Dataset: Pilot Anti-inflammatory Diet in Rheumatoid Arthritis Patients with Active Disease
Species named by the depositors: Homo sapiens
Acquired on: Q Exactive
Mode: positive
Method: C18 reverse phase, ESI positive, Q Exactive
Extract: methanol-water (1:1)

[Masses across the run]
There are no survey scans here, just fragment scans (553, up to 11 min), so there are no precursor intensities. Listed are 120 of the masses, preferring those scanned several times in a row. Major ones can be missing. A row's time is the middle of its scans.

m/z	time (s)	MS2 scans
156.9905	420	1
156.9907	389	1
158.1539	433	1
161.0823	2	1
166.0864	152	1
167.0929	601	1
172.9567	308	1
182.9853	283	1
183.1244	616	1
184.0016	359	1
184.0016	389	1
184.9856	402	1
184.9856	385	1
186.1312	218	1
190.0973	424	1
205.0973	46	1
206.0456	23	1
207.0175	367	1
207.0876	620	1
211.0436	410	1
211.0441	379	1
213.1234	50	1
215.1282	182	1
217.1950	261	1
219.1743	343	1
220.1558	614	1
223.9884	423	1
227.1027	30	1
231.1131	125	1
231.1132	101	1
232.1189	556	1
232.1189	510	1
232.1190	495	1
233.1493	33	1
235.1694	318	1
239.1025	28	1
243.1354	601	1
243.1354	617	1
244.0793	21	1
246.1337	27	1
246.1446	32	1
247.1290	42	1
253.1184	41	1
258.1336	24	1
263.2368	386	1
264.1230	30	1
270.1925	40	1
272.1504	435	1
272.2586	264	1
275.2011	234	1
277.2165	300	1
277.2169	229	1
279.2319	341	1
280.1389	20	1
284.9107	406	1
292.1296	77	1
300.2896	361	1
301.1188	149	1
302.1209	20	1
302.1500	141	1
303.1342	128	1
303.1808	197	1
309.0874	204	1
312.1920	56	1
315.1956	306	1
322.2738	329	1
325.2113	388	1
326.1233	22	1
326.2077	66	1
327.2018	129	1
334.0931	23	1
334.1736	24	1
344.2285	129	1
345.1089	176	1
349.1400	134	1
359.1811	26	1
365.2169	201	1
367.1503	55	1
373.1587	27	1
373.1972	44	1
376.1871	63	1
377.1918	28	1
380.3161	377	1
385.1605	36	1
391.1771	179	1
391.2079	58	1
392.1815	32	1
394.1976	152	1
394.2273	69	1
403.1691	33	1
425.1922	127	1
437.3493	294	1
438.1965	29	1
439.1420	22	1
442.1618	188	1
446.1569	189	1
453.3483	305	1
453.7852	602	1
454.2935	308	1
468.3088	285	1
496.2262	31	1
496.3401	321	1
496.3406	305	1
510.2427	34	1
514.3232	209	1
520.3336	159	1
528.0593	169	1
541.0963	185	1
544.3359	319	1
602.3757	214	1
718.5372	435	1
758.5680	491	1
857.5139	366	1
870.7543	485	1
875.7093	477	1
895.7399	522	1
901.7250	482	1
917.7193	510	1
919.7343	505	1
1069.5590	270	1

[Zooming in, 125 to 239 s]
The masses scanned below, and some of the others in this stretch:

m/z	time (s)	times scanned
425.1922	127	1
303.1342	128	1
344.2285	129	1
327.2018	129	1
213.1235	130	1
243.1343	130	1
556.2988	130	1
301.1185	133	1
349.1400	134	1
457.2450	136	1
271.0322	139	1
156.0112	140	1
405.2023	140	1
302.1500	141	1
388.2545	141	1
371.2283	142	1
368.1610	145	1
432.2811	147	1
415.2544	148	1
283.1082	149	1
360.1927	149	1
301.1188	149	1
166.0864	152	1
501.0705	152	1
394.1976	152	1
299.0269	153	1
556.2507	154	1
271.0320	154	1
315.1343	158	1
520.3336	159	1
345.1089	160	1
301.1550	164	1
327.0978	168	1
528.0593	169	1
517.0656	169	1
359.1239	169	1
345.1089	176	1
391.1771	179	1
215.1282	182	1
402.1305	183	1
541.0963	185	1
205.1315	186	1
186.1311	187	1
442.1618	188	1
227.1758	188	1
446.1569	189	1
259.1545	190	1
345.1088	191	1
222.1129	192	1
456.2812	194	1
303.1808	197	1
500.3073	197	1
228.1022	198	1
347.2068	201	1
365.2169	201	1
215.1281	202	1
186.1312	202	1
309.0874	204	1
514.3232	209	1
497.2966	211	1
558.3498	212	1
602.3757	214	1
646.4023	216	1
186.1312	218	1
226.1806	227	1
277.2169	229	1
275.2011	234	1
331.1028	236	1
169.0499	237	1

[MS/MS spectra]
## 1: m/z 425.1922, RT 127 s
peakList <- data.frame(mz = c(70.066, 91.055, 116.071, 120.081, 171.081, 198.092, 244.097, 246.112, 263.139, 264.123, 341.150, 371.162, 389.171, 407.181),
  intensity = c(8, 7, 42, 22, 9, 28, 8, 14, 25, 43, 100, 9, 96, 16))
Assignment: Likely formula C20H28N2O8 ([M+H]+, ion C20H29N2O8+).
Peaks: 70.066 C4H8N+; 91.055 C7H7+; 116.071 C5H10NO2+; 120.081 C8H10N+; 171.081 C12H11O+; 198.092 C13H12NO+; 244.097 C14H14NO3+ (C6H15NO5 lost); 246.112 C14H16NO3+ (C6H13NO5 lost); 263.139 C14H19N2O3+ (C6H10O5 lost); 264.123 C14H18NO4+ (C6H11NO4 lost); 341.150 C19H21N2O4+; 371.162 C20H23N2O5+ (3 H2O lost); 389.171 C20H25N2O6+ (2 H2O lost); 407.181 C20H27N2O7+ (H2O lost)
Ranked candidates for C20H28N2O8 [M+H]+: O=C(CNC(Cc1ccccc1)C(=O)N1CCCC1C(=O)O)C(O)C(O)C(O)CO (in silico) 0.13; O=C(O)C1CCCN1C(=O)C(Cc1ccccc1)NCC1(O)OC(CO)C(O)C1O (in silico) 0.04; other 0.83

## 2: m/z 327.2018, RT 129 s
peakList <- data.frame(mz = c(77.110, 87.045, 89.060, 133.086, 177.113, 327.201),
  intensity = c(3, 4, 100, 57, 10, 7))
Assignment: heptaethylene glycol, OCCOCCOCCOCCOCCOCCOCCO; C14H30O8, [M+H]+. No standard was run. Likely class: Organooxygen compounds.
Peaks: 87.045 C4H7O2+; 89.060 C4H9O2+ (*CCOCCO); 133.086 C6H13O3+ (*CCOCCOCCO); 177.113 C8H17O4+ (*CCOCCOCCOCCO); 327.201 C14H31O8+ (precursor)
Ranked candidates for C14H30O8 [M+H]+: heptaethylene glycol, OCCOCCOCCOCCOCCOCCOCCO 0.97; other 0.03

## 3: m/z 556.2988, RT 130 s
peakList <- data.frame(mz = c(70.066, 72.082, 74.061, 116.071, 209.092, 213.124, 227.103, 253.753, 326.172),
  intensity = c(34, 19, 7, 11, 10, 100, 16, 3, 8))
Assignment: Likely formula C25H41N5O9 ([M+H]+, ion C25H42N5O9+).
Peaks: 70.066 C4H8N+; 72.082 C4H10N+; 74.061 C3H8NO+; 116.071 C5H10NO2+; 209.092 C10H13N2O3+; 213.124 C10H17N2O3+; 227.103 C10H15N2O4+; 326.172 C15H24N3O5+
Ranked candidates for C25H41N5O9 [M+H]+: CC(=O)NC(C(=O)NC(C(=O)NC(C(=O)N1CCCC1C(=O)N1CCCC1C(=O)O)C(C)C)C(C)O)C(C)O (in silico) 0.20; other 0.80

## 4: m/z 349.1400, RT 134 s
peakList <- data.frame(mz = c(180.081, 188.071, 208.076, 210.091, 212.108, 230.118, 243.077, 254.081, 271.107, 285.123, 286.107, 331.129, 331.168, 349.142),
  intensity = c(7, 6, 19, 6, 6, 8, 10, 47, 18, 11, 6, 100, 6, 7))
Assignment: Likely formula C17H20N2O6 ([M+H]+, ion C17H21N2O6+).
Peaks: 180.081 C13H10N+ (C4H11NO6 lost); 188.071 C11H10NO2+ (C6H11NO4 lost); 208.076 C14H10NO+; 210.091 C14H12NO+ (C3H9NO5 lost); 212.108 C14H14NO+ (C3H7NO5 lost); 230.118 C14H16NO2+ (C3H5NO4 lost); 243.077 C13H11N2O3+ (C4H10O3 lost); 254.081 C15H12NO3+; 271.107 C15H15N2O3+ (C2H6O3 lost); 285.123 C16H17N2O3+ (CH2O2 + H2O lost); 286.107 C16H16NO4+ (CH5NO2 lost); 331.129 C17H19N2O5+ (H2O lost); 349.142 C17H21N2O6+ (precursor)

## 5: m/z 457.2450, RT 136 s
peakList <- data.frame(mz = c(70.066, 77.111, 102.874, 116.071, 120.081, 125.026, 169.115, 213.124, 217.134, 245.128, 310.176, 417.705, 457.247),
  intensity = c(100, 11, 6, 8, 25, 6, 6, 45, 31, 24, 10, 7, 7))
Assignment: Likely formula C24H32N4O5 ([M+H]+, ion C24H33N4O5+).
Peaks: 70.066 C4H8N+; 116.071 C5H10NO2+; 120.081 C8H10N+; 213.124 C10H17N2O3+; 217.134 C13H17N2O+; 245.128 C14H17N2O2+; 310.176 C15H24N3O4+ (C9H9NO lost); 457.247 C24H33N4O5+ (precursor)
Ranked candidates for C24H32N4O5 [M+H]+: O=C(NC(Cc1ccccc1)C(=O)N1CCCC1C(=O)N1CCCC1C(=O)O)C1CCCN1 (in silico) 0.11; NC(Cc1ccccc1)C(=O)N1CCCC1C(=O)N1CCCC1C(=O)N1CCCC1C(=O)O (in silico) 0.06; other 0.83

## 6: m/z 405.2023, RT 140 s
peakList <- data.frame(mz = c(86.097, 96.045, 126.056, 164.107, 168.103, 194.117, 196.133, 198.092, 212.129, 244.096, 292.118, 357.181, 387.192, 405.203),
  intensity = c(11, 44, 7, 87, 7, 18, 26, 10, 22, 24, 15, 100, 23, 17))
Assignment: Ion formula C21H29N2O6+; adduct and structure open.
Peaks: 86.097 C5H12N+; 96.045 C5H6NO+; 126.056 C6H8NO2+; 164.107 C10H14NO+; 168.103 C9H14NO2+; 194.117 C11H16NO2+; 196.133 C11H18NO2+; 198.092 C13H12NO+; 212.129 C11H18NO3+ (C10H11NO3 lost); 244.096 C14H14NO3+ (C7H15NO3 lost); 292.118 C15H18NO5+ (C6H11NO lost); 357.181 C20H25N2O4+ (CH4O2 lost); 387.192 C21H27N2O5+ (H2O lost); 405.203 C21H29N2O6+ (precursor)

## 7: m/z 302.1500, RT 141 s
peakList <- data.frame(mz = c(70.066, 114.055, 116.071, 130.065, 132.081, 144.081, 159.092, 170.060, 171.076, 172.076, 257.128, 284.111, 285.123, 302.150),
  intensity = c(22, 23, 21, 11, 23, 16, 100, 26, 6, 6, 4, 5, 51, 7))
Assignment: Formula C16H19N3O3, ion [M+H]+. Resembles trp-pro (NC(Cc1c[nH]c2ccccc12)C(=O)N1CCCC1C(=O)O) but not peak for peak; possibly an isomer.
Peaks: 132.081 C9H10N+ (C7H10N2O3 lost); 144.081 C10H10N+ (C6H10N2O3 lost); 159.092 C10H11N2+ (C6H9NO3 lost); 170.060 C11H8NO+ (C5H12N2O2 lost); 257.128 C15H17N2O2+ (CH3NO lost); 285.123 C16H17N2O3+ (NH3 lost); 302.150 C16H20N3O3+ (precursor)

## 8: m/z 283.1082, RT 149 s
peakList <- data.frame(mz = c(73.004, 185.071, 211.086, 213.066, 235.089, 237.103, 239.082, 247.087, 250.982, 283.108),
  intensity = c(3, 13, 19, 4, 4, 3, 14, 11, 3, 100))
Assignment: Ion formula C16H15N2O3+; adduct and structure open.
Peaks: 185.071 C11H9N2O+ (C5H6O2 lost); 211.086 C13H11N2O+ (C3H4O2 lost); 213.066 C12H9N2O2+ (C4H6O lost); 237.103 C15H13N2O+ (CH2O2 lost); 239.082 C14H11N2O2+ (C2H4O lost); 247.087 C16H11N2O+ (2 H2O lost); 283.108 C16H15N2O3+ (precursor)

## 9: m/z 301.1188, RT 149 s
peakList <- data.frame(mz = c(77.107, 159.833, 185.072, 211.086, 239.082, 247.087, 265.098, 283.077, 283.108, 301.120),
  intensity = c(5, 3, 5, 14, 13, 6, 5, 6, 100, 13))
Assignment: Tentatively 3,4,5-trihydroxy-1-(9H-pyrido[3,4-b]indol-1-yl)pentan-1-one, O=C(CC(O)C(O)CO)c1nccc2c1[nH]c1ccccc12 (C16H16N2O4, [M+H]+). Likely class: Harmala alkaloids.
Peaks: 185.072 C11H9N2O+ (C5H8O3 lost); 211.086 C13H11N2O+ (C3H6O3 lost); 239.082 C14H11N2O2+ (C2H6O2 lost); 247.087 C16H11N2O+ (3 H2O lost); 265.098 C16H13N2O2+ (2 H2O lost); 283.108 C16H15N2O3+ (H2O lost); 301.120 C16H17N2O4+ (precursor)
Ranked candidates for C16H16N2O4 [M+H]+: 3,4,5-trihydroxy-1-(9H-pyrido[3,4-b]indol-1-yl)pentan-1-one, O=C(CC(O)C(O)CO)c1nccc2c1[nH]c1ccccc12 0.62; 3,4,5-trihydroxy-2-(9H-pyrido[3,4-b]indol-1-yl)pentanal, O=CC(c1nccc2c1[nH]c1ccccc12)C(O)C(O)CO 0.03; other 0.35

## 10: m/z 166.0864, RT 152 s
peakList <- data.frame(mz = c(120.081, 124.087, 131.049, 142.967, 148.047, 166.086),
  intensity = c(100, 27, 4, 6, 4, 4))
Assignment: Ion formula C9H12NO2+; adduct and structure open. Likely class: Carboxylic acids and derivatives. May be an in-source fragment.
Peaks: 120.081 C8H10N+ (CH2O2 lost); 166.086 C9H12NO2+ (precursor)

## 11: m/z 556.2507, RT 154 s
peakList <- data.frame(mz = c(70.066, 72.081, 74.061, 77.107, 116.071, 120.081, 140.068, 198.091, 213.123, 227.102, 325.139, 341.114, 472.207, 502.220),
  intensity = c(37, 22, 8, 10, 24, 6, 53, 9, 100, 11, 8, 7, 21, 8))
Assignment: By mass alone: 120.081 C8H10N+, 116.071 C5H10NO2+, 74.061 C3H8NO+, 72.081 C4H10N+, 70.066 C4H8N+. Possible markers: 70.066 (proline immonium). Formula: undetermined. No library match.

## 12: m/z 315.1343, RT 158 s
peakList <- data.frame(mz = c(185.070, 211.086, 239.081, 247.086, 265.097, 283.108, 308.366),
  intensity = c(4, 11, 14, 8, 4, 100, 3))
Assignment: Likely formula C17H18N2O4 ([M+H]+, ion C17H19N2O4+). Likely class: Harmala alkaloids.
Peaks: 185.070 C11H9N2O+ (C6H10O3 lost); 211.086 C13H11N2O+ (C4H8O3 lost); 239.081 C14H11N2O2+ (C3H8O2 lost); 247.086 C16H11N2O+; 283.108 C16H15N2O3+ (CH4O lost)
Ranked candidates for C17H18N2O4 [M+H]+: COC(CC(=O)c1nccc2c1[nH]c1ccccc12)C(O)CO (in silico) 0.18; other 0.82

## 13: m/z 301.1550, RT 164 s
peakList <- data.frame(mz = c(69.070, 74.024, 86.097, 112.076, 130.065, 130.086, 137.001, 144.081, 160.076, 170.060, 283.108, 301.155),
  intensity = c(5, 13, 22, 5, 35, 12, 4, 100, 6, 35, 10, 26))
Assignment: Ion formula C17H21N2O3+; adduct and structure open.
Peaks: 69.070 C5H9+; 74.024 C2H4NO2+; 86.097 C5H12N+; 112.076 C6H10NO+ (C11H11NO2 lost); 130.065 C9H8N+ (C8H13NO3 lost); 130.086 C6H12NO2+ (C11H9NO lost); 144.081 C10H10N+ (C7H11NO3 lost); 160.076 C10H10NO+ (C7H11NO2 lost); 170.060 C11H8NO+ (C6H13NO2 lost); 301.155 C17H21N2O3+ (precursor)

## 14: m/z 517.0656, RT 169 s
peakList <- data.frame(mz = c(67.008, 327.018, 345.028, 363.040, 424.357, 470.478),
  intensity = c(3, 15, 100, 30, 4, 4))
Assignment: Candidate ion formulas, none certain: C14H22NaO19+ 0.10. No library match.

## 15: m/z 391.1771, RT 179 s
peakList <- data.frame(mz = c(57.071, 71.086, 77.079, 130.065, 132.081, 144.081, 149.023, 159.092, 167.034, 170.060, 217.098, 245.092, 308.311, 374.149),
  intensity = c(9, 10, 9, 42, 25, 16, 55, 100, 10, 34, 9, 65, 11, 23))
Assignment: Neutral formula C22H22N4O3 ([M+H]+); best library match H-trp-trp-oh, SMILES NC(Cc1c[nH]c2ccccc12)C(=O)NC(Cc1c[nH]c2ccccc12)C(=O)O.
Peaks: 57.071 C4H9+; 71.086 C5H11+; 130.065 C9H8N+ indolylmethyl (quinolinium); 132.081 C9H10N+ (*Cc1c[nH]c2ccccc12); 144.081 C10H10N+; 149.023 C8H5O3+; 159.092 C10H11N2+ tryptophan immonium; 167.034 C6H5N3O3+•; 170.060 C11H8NO+; 217.098 C12H13N2O2+ (C10H10N2O lost); 245.092 C13H13N2O3+ (C9H10N2 lost); 374.149 C22H20N3O3+ (NH3 lost)

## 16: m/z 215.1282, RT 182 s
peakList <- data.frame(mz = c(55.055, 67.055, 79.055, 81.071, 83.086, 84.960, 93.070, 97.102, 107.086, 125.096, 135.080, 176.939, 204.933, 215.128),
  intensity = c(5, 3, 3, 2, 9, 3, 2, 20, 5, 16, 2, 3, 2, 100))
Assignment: Ion formula C11H19O4+; adduct and structure open.
Peaks: 55.055 C4H7+ (C7H12O4 lost); 67.055 C5H7+ (C6H12O4 lost); 79.055 C6H7+ (C5H12O4 lost); 81.071 C6H9+ (C5H10O4 lost); 83.086 C6H11+ (C5H8O4 lost); 93.070 C7H9+ (C4H10O4 lost); 97.102 C7H13+ (C4H6O4 lost); 107.086 C8H11+ (C3H8O4 lost); 125.096 C8H13O+ (C3H6O3 lost); 135.080 C9H11O+; 215.128 C11H19O4+ (precursor)

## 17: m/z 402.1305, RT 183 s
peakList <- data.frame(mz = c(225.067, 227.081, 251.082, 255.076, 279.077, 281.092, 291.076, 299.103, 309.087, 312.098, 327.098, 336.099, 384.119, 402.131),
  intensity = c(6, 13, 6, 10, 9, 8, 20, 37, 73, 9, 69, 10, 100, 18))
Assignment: Likely formula C19H19N3O7 ([M+H]+, ion C19H20N3O7+).
Peaks: 225.067 C13H9N2O2+ (C6H11NO5 lost); 227.081 C13H11N2O2+ (C6H9NO5 lost); 251.082 C15H11N2O2+ (C4H9NO5 lost); 255.076 C14H11N2O3+ (C5H9NO4 lost); 279.077 C16H11N2O3+ (C3H9NO4 lost); 281.092 C16H13N2O3+ (C3H7NO4 lost); 291.076 C17H11N2O3+; 299.103 C16H15N2O4+ (C3H5NO3 lost); 309.087 C17H13N2O4+ (C2H7NO3 lost); 312.098 C16H14N3O4+ (C3H6O3 lost); 327.098 C17H15N2O5+ (C2H5NO2 lost); 336.099 C18H14N3O4+; 384.119 C19H18N3O6+ (H2O lost); 402.131 C19H20N3O7+ (precursor)

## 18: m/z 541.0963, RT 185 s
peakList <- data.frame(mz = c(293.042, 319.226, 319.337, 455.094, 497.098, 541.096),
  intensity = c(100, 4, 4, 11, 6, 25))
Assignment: [M+Na]+ of C24H22O13; probably O=C(O)CC(=O)OCC1OC(Oc2cc(O)c3c(=O)cc(-c4ccc(O)cc4)oc3c2)C(O)C(O)C1O or a near isomer.
Peaks: 293.042 C15H10NaO5+; 455.094 C21H20NaO10+ (C3H2O3 lost); 541.096 C24H22NaO13+ (precursor)
Ranked candidates for C24H22O13 [M+Na]+: O=C(O)CC(=O)OCC1OC(Oc2cc(O)c3c(=O)cc(-c4ccc(O)cc4)oc3c2)C(O)C(O)C1O 0.16; Malonylgenistin, O=C(O)CC(=O)OCC1OC(Oc2cc(O)c3c(=O)c(-c4ccc(O)cc4)coc3c2)C(O)C(O)C1O 0.06; other 0.78

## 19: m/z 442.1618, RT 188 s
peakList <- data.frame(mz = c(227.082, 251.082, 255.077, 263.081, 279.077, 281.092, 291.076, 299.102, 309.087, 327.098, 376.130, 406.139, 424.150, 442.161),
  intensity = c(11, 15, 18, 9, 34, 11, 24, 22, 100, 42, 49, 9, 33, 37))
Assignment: Likely formula C22H23N3O7 ([M+H]+, ion C22H24N3O7+). Likely class: Harmala alkaloids.
Peaks: 227.082 C13H11N2O2+; 251.082 C15H11N2O2+ (C7H13NO5 lost); 255.077 C14H11N2O3+ (C8H13NO4 lost); 263.081 C16H11N2O2+ (C6H13NO5 lost); 279.077 C16H11N2O3+ (C6H13NO4 lost); 281.092 C16H13N2O3+ (C6H11NO4 lost); 291.076 C17H11N2O3+ (C5H13NO4 lost); 299.102 C13H17NO7+•; 309.087 C17H13N2O4+ (C5H11NO3 lost); 327.098 C17H15N2O5+ (C5H9NO2 lost); 376.130 C21H18N3O4+; 406.139 C22H20N3O5+ (2 H2O lost); 424.150 C22H22N3O6+ (H2O lost); 442.161 C22H24N3O7+ (precursor)
Ranked candidates for C22H23N3O7 [M+H]+: O=C(CC(O)C(O)CO)c1nc(C(=O)N2CCCC2C(=O)O)cc2c1[nH]c1ccccc12 (in silico) 0.17; other 0.83

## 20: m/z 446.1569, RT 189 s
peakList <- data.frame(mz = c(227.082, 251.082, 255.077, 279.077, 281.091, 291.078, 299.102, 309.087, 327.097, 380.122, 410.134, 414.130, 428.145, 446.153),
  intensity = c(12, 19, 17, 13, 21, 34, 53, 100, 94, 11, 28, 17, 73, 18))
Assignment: Likely formula C21H23N3O8 ([M+H]+, ion C21H24N3O8+).
Peaks: 227.082 C13H11N2O2+; 251.082 C15H11N2O2+ (C6H13NO6 lost); 255.077 C14H11N2O3+ (C7H13NO5 lost); 279.077 C16H11N2O3+ (C5H13NO5 lost); 281.091 C13H15NO6+•; 299.102 C16H15N2O4+ (C5H9NO4 lost); 309.087 C17H13N2O4+ (C4H11NO4 lost); 327.097 C17H15N2O5+ (C4H9NO3 lost); 380.122 C17H20N2O8+•; 410.134 C21H20N3O6+ (2 H2O lost); 414.130 C20H20N3O7+ (CH4O lost); 428.145 C21H22N3O7+ (H2O lost); 446.153 C21H24N3O8+ (precursor)
Ranked candidates for C21H23N3O8 [M+H]+: CC(O)C(NC(=O)c1cc2c([nH]c3ccccc32)c(C(=O)CC(O)C(O)CO)n1)C(=O)O (in silico) 0.12; other 0.88

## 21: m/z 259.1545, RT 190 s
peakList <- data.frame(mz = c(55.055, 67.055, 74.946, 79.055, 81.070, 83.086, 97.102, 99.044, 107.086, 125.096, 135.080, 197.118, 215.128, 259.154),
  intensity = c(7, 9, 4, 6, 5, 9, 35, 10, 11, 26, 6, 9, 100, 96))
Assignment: Tentatively 1,4,7-trioxacyclohexadecane-8,16-dione, O=C1CCCCCCCC(=O)OCCOCCO1 (C13H22O5, [M+H]+).
Peaks: 55.055 C4H7+; 67.055 C5H7+ (C8H16O5 lost); 79.055 C6H7+ (C7H16O5 lost); 81.070 C6H9+ (C7H14O5 lost); 83.086 C6H11+ (C7H12O5 lost); 97.102 C7H13+ (C6H10O5 lost); 99.044 C5H7O2+ (C8H16O3 lost); 107.086 C8H11+ (C5H12O5 lost); 125.096 C8H13O+ (C5H10O4 lost); 135.080 C9H11O+; 197.118 C11H17O3+ (C2H6O2 lost); 215.128 C11H19O4+ (C2H4O lost); 259.154 C13H23O5+ (precursor)
Ranked candidates: 1,4,7-trioxacyclohexadecane-8,16-dione, O=C1CCCCCCCC(=O)OCCOCCO1 as [M+H]+ 0.54; 9-[2-(2-hydroxyethoxy)ethoxy]-9-oxononanoic acid, O=C(O)CCCCCCCC(=O)OCCOCCO as [M+H-H2O]+ 0.05; bis(2-hydroxyethyl) nonanedioate, O=C(CCCCCCCC(=O)OCCO)OCCO as [M+H-H2O]+ 0.04; other 0.37

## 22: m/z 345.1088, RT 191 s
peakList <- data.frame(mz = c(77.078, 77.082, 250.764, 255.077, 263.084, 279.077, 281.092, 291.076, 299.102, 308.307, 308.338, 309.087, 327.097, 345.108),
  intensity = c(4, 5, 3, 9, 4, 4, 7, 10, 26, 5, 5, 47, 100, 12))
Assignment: Likely formula C17H16N2O6 ([M+H]+, ion C17H17N2O6+).
Peaks: 255.077 C14H11N2O3+ (C3H6O3 lost); 279.077 C16H11N2O3+; 281.092 C16H13N2O3+ (CH2O2 + H2O lost); 291.076 C17H11N2O3+ (3 H2O lost); 299.102 C16H15N2O4+ (CH2O2 lost); 309.087 C17H13N2O4+ (2 H2O lost); 327.097 C17H15N2O5+ (H2O lost); 345.108 C17H17N2O6+ (precursor)
Ranked candidates for C17H16N2O6 [M+H]+: O=C(O)c1cc2c([nH]c3ccccc32)c(C(=O)CC(O)C(O)CO)n1 (in silico) 0.11; O=Cc1cc2c([nH]c3ccccc32)c(C(=O)C(O)C(O)C(O)CO)n1 (in silico) 0.03; other 0.86

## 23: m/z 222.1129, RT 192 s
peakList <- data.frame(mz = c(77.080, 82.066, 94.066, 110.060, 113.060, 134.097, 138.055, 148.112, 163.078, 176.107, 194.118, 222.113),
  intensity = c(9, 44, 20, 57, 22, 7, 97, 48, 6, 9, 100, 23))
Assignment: Likely formula C12H15NO3 ([M+H]+, ion C12H16NO3+).
Peaks: 82.066 C5H8N+ (C7H8O3 lost); 94.066 C6H8N+ (C6H8O3 lost); 110.060 C6H8NO+ (C6H8O2 lost); 113.060 C6H9O2+ (C6H7NO lost); 134.097 C9H12N+ (C3H4O3 lost); 138.055 C7H8NO2+ (C5H8O lost); 148.112 C10H14N+ (C2H2O3 lost); 176.107 C11H14NO+ (CH2O2 lost); 194.118 C11H16NO2+ (CO lost); 222.113 C12H16NO3+ (precursor)
Ranked candidates for C12H15NO3 [M+H]+: CCC(C)C1C(=O)OCc2ccc(C=O)n21 0.42; Cc1ccc(C=O)n1C1C(=O)OC(C)C1C (in silico) 0.03; other 0.55

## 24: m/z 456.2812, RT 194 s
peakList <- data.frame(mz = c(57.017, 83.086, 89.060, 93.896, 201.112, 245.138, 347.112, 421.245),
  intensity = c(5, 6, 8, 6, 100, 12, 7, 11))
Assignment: Likely formula C20H38O10 ([M+NH4]+, ion C20H42NO10+).
Peaks: 83.086 C6H11+; 89.060 C4H9O2+; 201.112 C10H17O4+; 245.138 C12H21O5+; 421.245 C20H37O9+ (H2O + NH3 lost)
Ranked candidates for C20H38O10 [M+NH4]+: O=C(O)CCCCCCC(=O)OCCOCCOCCOCCOCCOCCO (in silico) 0.18; other 0.82

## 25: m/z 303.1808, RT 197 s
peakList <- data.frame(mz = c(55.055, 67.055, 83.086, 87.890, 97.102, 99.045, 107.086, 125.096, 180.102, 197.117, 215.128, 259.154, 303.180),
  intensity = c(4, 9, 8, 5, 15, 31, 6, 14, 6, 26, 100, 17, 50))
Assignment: Likely formula C15H26O6 ([M+H]+, ion C15H27O6+).
Peaks: 55.055 C4H7+; 67.055 C5H7+; 83.086 C6H11+; 97.102 C7H13+; 99.045 C5H7O2+; 107.086 C8H11+ (C7H16O6 lost); 125.096 C8H13O+ (C7H14O5 lost); 197.117 C11H17O3+ (C4H10O3 lost); 215.128 C11H19O4+ (C4H8O2 lost); 259.154 C13H23O5+ (C2H4O lost); 303.180 C15H27O6+ (precursor)
Ranked candidates for C15H26O6 [M+H]+: O=C1CCCCCCCC(=O)OCCOCCOCCO1 (in silico) 0.17; other 0.83

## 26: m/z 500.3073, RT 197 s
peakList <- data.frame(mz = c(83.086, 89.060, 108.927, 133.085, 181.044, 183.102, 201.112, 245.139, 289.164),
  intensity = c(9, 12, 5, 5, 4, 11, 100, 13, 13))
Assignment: Likely formula C22H42O11 ([M+NH4]+, ion C22H46NO11+).
Peaks: 83.086 C6H11+; 89.060 C4H9O2+; 183.102 C10H15O3+; 201.112 C10H17O4+; 245.139 C12H21O5+

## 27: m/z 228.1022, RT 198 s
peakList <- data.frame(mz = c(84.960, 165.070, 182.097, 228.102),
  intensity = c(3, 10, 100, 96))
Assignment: Likely formula C14H13NO2 ([M+H]+, ion C14H14NO2+).
Peaks: 165.070 C13H9+ (CH5NO2 lost); 182.097 C13H12N+ (CH2O2 lost); 228.102 C14H14NO2+ (precursor)

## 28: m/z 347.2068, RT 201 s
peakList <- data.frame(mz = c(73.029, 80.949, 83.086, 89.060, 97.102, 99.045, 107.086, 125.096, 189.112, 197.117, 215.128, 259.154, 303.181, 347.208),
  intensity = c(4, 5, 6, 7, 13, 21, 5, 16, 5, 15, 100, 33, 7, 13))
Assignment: Likely formula C17H30O7 ([M+H]+, ion C17H31O7+).
Peaks: 83.086 C6H11+; 89.060 C4H9O2+; 97.102 C7H13+; 99.045 C5H7O2+; 107.086 C8H11+; 125.096 C8H13O+; 189.112 C9H17O4+ (C8H14O3 lost); 197.117 C11H17O3+ (C6H14O4 lost); 215.128 C11H19O4+ (C6H12O3 lost); 259.154 C13H23O5+ (C4H8O2 lost); 303.181 C15H27O6+ (C2H4O lost); 347.208 C17H31O7+ (precursor)
Ranked candidates: 1,4,7,10,13-pentaoxacyclodocosane-14,22-dione, O=C1CCCCCCCC(=O)OCCOCCOCCOCCO1 as [M+H]+ 0.48; bis[2-(2-hydroxyethoxy)ethyl] nonanedioate, O=C(CCCCCCCC(=O)OCCOCCO)OCCOCCO as [M+H-H2O]+ 0.10; other 0.42

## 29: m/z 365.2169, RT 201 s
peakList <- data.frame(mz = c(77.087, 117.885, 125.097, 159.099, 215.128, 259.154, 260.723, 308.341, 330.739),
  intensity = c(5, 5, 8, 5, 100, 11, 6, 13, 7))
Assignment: Ion formula C17H33O8+; adduct and structure open. This ion alone may not settle the call.
Peaks: 125.097 C8H13O+; 215.128 C11H19O4+ (C6H14O4 lost); 259.154 C13H23O5+ (C4H10O3 lost)

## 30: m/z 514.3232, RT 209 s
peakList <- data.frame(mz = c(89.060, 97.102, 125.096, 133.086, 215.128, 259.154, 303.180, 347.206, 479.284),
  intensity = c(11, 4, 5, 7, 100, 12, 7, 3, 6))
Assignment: Likely formula C23H44O11 ([M+NH4]+, ion C23H48NO11+).
Peaks: 89.060 C4H9O2+; 97.102 C7H13+; 125.096 C8H13O+; 133.086 C6H13O3+; 215.128 C11H19O4+; 259.154 C13H23O5+
Ranked candidates for C23H44O11 [M+NH4]+: O=C(O)CCCCCCCC(=O)OCCOCCOCCOCCOCCOCCOCCO (in silico) 0.15; O=C(CCCCCCCC(=O)OCCOCCOCCOCCO)OCCOCCOCCO (in silico) 0.07; other 0.78

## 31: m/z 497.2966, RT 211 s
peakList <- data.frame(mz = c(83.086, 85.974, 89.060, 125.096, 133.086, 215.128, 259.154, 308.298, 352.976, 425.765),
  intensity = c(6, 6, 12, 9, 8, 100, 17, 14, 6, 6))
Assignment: Elutes with scan 30, and the two masses fit one molecule, C23H44O11, as [M+NH4]+ there and [M+H]+ here. So this ion is probably C23H45O11+.
Peaks: 83.086 C6H11+; 89.060 C4H9O2+; 125.096 C8H13O+; 133.086 C6H13O3+; 215.128 C11H19O4+; 259.154 C13H23O5+
Ranked candidates for C23H44O11 [M+H]+: O=C(CCCCCCCC(=O)OCCOCCOCCOCCO)OCCOCCOCCO (in silico) 0.08; O=C(O)CCCCCCCC(=O)OCCOCCOCCOCCOCCOCCOCCO (in silico) 0.05; other 0.87

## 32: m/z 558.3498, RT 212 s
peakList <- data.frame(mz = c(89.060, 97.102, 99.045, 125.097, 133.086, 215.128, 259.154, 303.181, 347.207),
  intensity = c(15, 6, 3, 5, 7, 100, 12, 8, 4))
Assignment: Likely formula C25H48O12 ([M+NH4]+, ion C25H52NO12+).
Peaks: 89.060 C4H9O2+; 97.102 C7H13+; 125.097 C8H13O+; 133.086 C6H13O3+; 215.128 C11H19O4+; 259.154 C13H23O5+; 303.181 C15H27O6+
Ranked candidates for C25H48O12 [M+NH4]+: O=C(O)CCCCCCCC(=O)OCCOCCOCCOCCOCCOCCOCCOCCO (in silico) 0.13; O=C(CCCCCCCC(=O)OCCOCCOCCOCCO)OCCOCCOCCOCCO (in silico) 0.09; other 0.78

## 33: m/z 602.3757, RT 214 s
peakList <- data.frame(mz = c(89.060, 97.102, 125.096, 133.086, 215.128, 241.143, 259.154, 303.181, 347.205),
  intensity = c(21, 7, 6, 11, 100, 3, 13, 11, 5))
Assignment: Likely formula C27H52O13 ([M+NH4]+, ion C27H56NO13+).
Peaks: 89.060 C4H9O2+; 97.102 C7H13+; 125.096 C8H13O+; 133.086 C6H13O3+; 215.128 C11H19O4+; 259.154 C13H23O5+; 303.181 C15H27O6+
Ranked candidates for C27H52O13 [M+NH4]+: O=C(O)CCCCCCCC(=O)OCCOCCOCCOCCOCCOCCOCCOCCOCCO (in silico) 0.15; O=C(CCCCCCCC(=O)OCCOCCOCCOCCOCCO)OCCOCCOCCOCCO (in silico) 0.07; other 0.78

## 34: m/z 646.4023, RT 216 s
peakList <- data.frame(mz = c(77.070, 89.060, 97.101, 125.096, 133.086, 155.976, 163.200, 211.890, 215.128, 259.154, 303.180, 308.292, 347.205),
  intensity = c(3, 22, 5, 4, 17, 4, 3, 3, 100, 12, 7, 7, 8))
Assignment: Likely formula C29H56O14 ([M+NH4]+, ion C29H60NO14+).
Peaks: 89.060 C4H9O2+; 97.101 C7H13+; 125.096 C8H13O+; 133.086 C6H13O3+; 215.128 C11H19O4+; 259.154 C13H23O5+; 303.180 C15H27O6+
Ranked candidates for C29H56O14 [M+NH4]+: O=C(O)CCCCCCCC(=O)OCCOCCOCCOCCOCCOCCOCCOCCOCCOCCO (in silico) 0.16; other 0.84

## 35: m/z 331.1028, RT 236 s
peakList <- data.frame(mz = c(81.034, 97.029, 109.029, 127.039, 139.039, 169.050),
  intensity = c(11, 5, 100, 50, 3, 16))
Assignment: Ion formula C14H19O9+; adduct and structure open. Likely class: Carboxylic acids and derivatives.
Peaks: 81.034 C5H5O+; 97.029 C5H5O2+; 109.029 C6H5O2+; 127.039 C6H7O3+; 169.050 C8H9O4+ (C6H10O5 lost)
Ranked candidates for C14H20O10 [M+H-H2O]+: CC(=O)OCC1OC(O)C(OC(C)=O)C(OC(C)=O)C1OC(C)=O 0.18; other 0.82

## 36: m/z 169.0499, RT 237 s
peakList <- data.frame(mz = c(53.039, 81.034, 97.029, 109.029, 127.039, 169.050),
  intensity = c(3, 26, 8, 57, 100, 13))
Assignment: Ion formula C8H9O4+; adduct and structure open.
Peaks: 81.034 C5H5O+ (C3H4O3 lost); 97.029 C5H5O2+ (C3H4O2 lost); 109.029 C6H5O2+ (C2H4O2 lost); 127.039 C6H7O3+ (C2H2O lost); 169.050 C8H9O4+ (precursor)

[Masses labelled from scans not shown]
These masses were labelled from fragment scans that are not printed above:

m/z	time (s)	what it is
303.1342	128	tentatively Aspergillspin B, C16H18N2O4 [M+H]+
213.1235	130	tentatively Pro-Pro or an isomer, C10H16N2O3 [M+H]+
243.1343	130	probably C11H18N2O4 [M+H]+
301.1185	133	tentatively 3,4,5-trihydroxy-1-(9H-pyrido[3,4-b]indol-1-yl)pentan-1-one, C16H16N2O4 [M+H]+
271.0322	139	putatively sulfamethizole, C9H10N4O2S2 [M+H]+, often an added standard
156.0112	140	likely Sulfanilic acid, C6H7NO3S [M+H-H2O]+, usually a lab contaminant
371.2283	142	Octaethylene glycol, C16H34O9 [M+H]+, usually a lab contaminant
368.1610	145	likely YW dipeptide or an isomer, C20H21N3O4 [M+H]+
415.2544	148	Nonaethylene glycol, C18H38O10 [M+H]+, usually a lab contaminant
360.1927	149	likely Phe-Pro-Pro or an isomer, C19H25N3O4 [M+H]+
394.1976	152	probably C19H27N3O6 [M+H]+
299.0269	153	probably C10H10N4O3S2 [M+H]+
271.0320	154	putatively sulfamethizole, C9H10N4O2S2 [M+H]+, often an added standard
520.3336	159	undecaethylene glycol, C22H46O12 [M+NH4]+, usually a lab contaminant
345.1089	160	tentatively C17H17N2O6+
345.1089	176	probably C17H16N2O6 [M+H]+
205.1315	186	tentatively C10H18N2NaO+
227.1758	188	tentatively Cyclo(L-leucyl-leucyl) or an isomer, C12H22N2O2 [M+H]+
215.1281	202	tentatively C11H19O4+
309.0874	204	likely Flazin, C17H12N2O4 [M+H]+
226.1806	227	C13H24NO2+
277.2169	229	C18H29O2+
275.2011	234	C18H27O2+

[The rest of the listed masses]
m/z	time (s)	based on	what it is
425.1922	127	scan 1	probably C20H28N2O8 [M+H]+
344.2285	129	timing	probably [M+NH4]+ of the molecule that gives 327.2018 (heptaethylene glycol), usually a lab contaminant
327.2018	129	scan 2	heptaethylene glycol, C14H30O8 [M+H]+, usually a lab contaminant
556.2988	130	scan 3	probably C25H41N5O9 [M+H]+
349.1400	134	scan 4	probably C17H20N2O6 [M+H]+
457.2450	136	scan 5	probably C24H32N4O5 [M+H]+
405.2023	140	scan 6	C21H29N2O6+
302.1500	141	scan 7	tentatively trp-pro or an isomer, C16H19N3O3 [M+H]+
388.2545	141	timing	probably [M+NH4]+ of the molecule that gives 371.2283 (Octaethylene glycol), usually a lab contaminant
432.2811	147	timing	probably [M+NH4]+ of the molecule that gives 415.2544 (Nonaethylene glycol), usually a lab contaminant
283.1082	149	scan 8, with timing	probably [M+H-H2O]+ of the molecule that gives 301.1188 (C16H16N2O4)
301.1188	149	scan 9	tentatively 3,4,5-trihydroxy-1-(9H-pyrido[3,4-b]indol-1-yl)pentan-1-one, C16H16N2O4 [M+H]+
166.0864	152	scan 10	C9H12NO2+
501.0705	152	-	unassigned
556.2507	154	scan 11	unassigned
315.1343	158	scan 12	probably C17H18N2O4 [M+H]+
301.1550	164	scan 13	C17H21N2O3+
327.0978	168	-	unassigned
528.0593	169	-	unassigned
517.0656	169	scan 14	unassigned
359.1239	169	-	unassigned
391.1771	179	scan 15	putatively H-trp-trp-oh, C22H22N4O3 [M+H]+
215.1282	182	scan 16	C11H19O4+
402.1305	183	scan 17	probably C19H19N3O7 [M+H]+
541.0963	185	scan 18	likely O=C(O)CC(=O)OCC1OC(Oc2cc(O)c3c(=O)cc(-c4ccc(O)cc4)oc3c2)C(O)C(O)C1O or an isomer, C24H22O13 [M+Na]+
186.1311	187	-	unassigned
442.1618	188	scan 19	probably C22H23N3O7 [M+H]+
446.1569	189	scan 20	probably C21H23N3O8 [M+H]+
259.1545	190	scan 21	tentatively 1,4,7-trioxacyclohexadecane-8,16-dione, C13H22O5 [M+H]+, usually a lab contaminant
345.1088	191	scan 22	probably C17H16N2O6 [M+H]+
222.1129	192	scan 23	probably C12H15NO3 [M+H]+
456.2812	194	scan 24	probably C20H38O10 [M+NH4]+
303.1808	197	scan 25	probably C15H26O6 [M+H]+
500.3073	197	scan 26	probably C22H42O11 [M+NH4]+
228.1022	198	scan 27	probably C14H13NO2 [M+H]+
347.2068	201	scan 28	probably C17H30O7 [M+H]+
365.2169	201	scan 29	probably C17H33O8+
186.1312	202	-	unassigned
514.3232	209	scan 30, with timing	probably [M+NH4]+ of the molecule that gives 497.2966 (C23H44O11)
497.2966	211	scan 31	probably C23H44O11 [M+H]+
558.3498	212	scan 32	probably C25H48O12 [M+NH4]+
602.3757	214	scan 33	probably C27H52O13 [M+NH4]+
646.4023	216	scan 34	probably C29H56O14 [M+NH4]+
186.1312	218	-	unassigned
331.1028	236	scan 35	C14H19O9+
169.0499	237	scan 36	C8H9O4+

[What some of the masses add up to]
- At 129 s, 2 masses probably come from one molecule, heptaethylene glycol (C14H30O8), usually a lab contaminant: 327.2018 [M+H]+ and 344.2285 [M+NH4]+.
- At 142 s, 2 masses probably come from one molecule, Octaethylene glycol (C16H34O9), usually a lab contaminant: 371.2283 [M+H]+ and 388.2545 [M+NH4]+.
- At 148 s, 2 masses probably come from one molecule, Nonaethylene glycol (C18H38O10), usually a lab contaminant: 415.2544 [M+H]+ and 432.2811 [M+NH4]+.
- At 149 s, 2 masses probably come from one molecule, tentatively 3,4,5-trihydroxy-1-(9H-pyrido[3,4-b]indol-1-yl)pentan-1-one (C16H16N2O4): 301.1188 [M+H]+ and 283.1082 [M+H-H2O]+.
- At 211 s, 2 masses probably come from one molecule, C23H44O11: 497.2966 [M+H]+ and 514.3232 [M+NH4]+.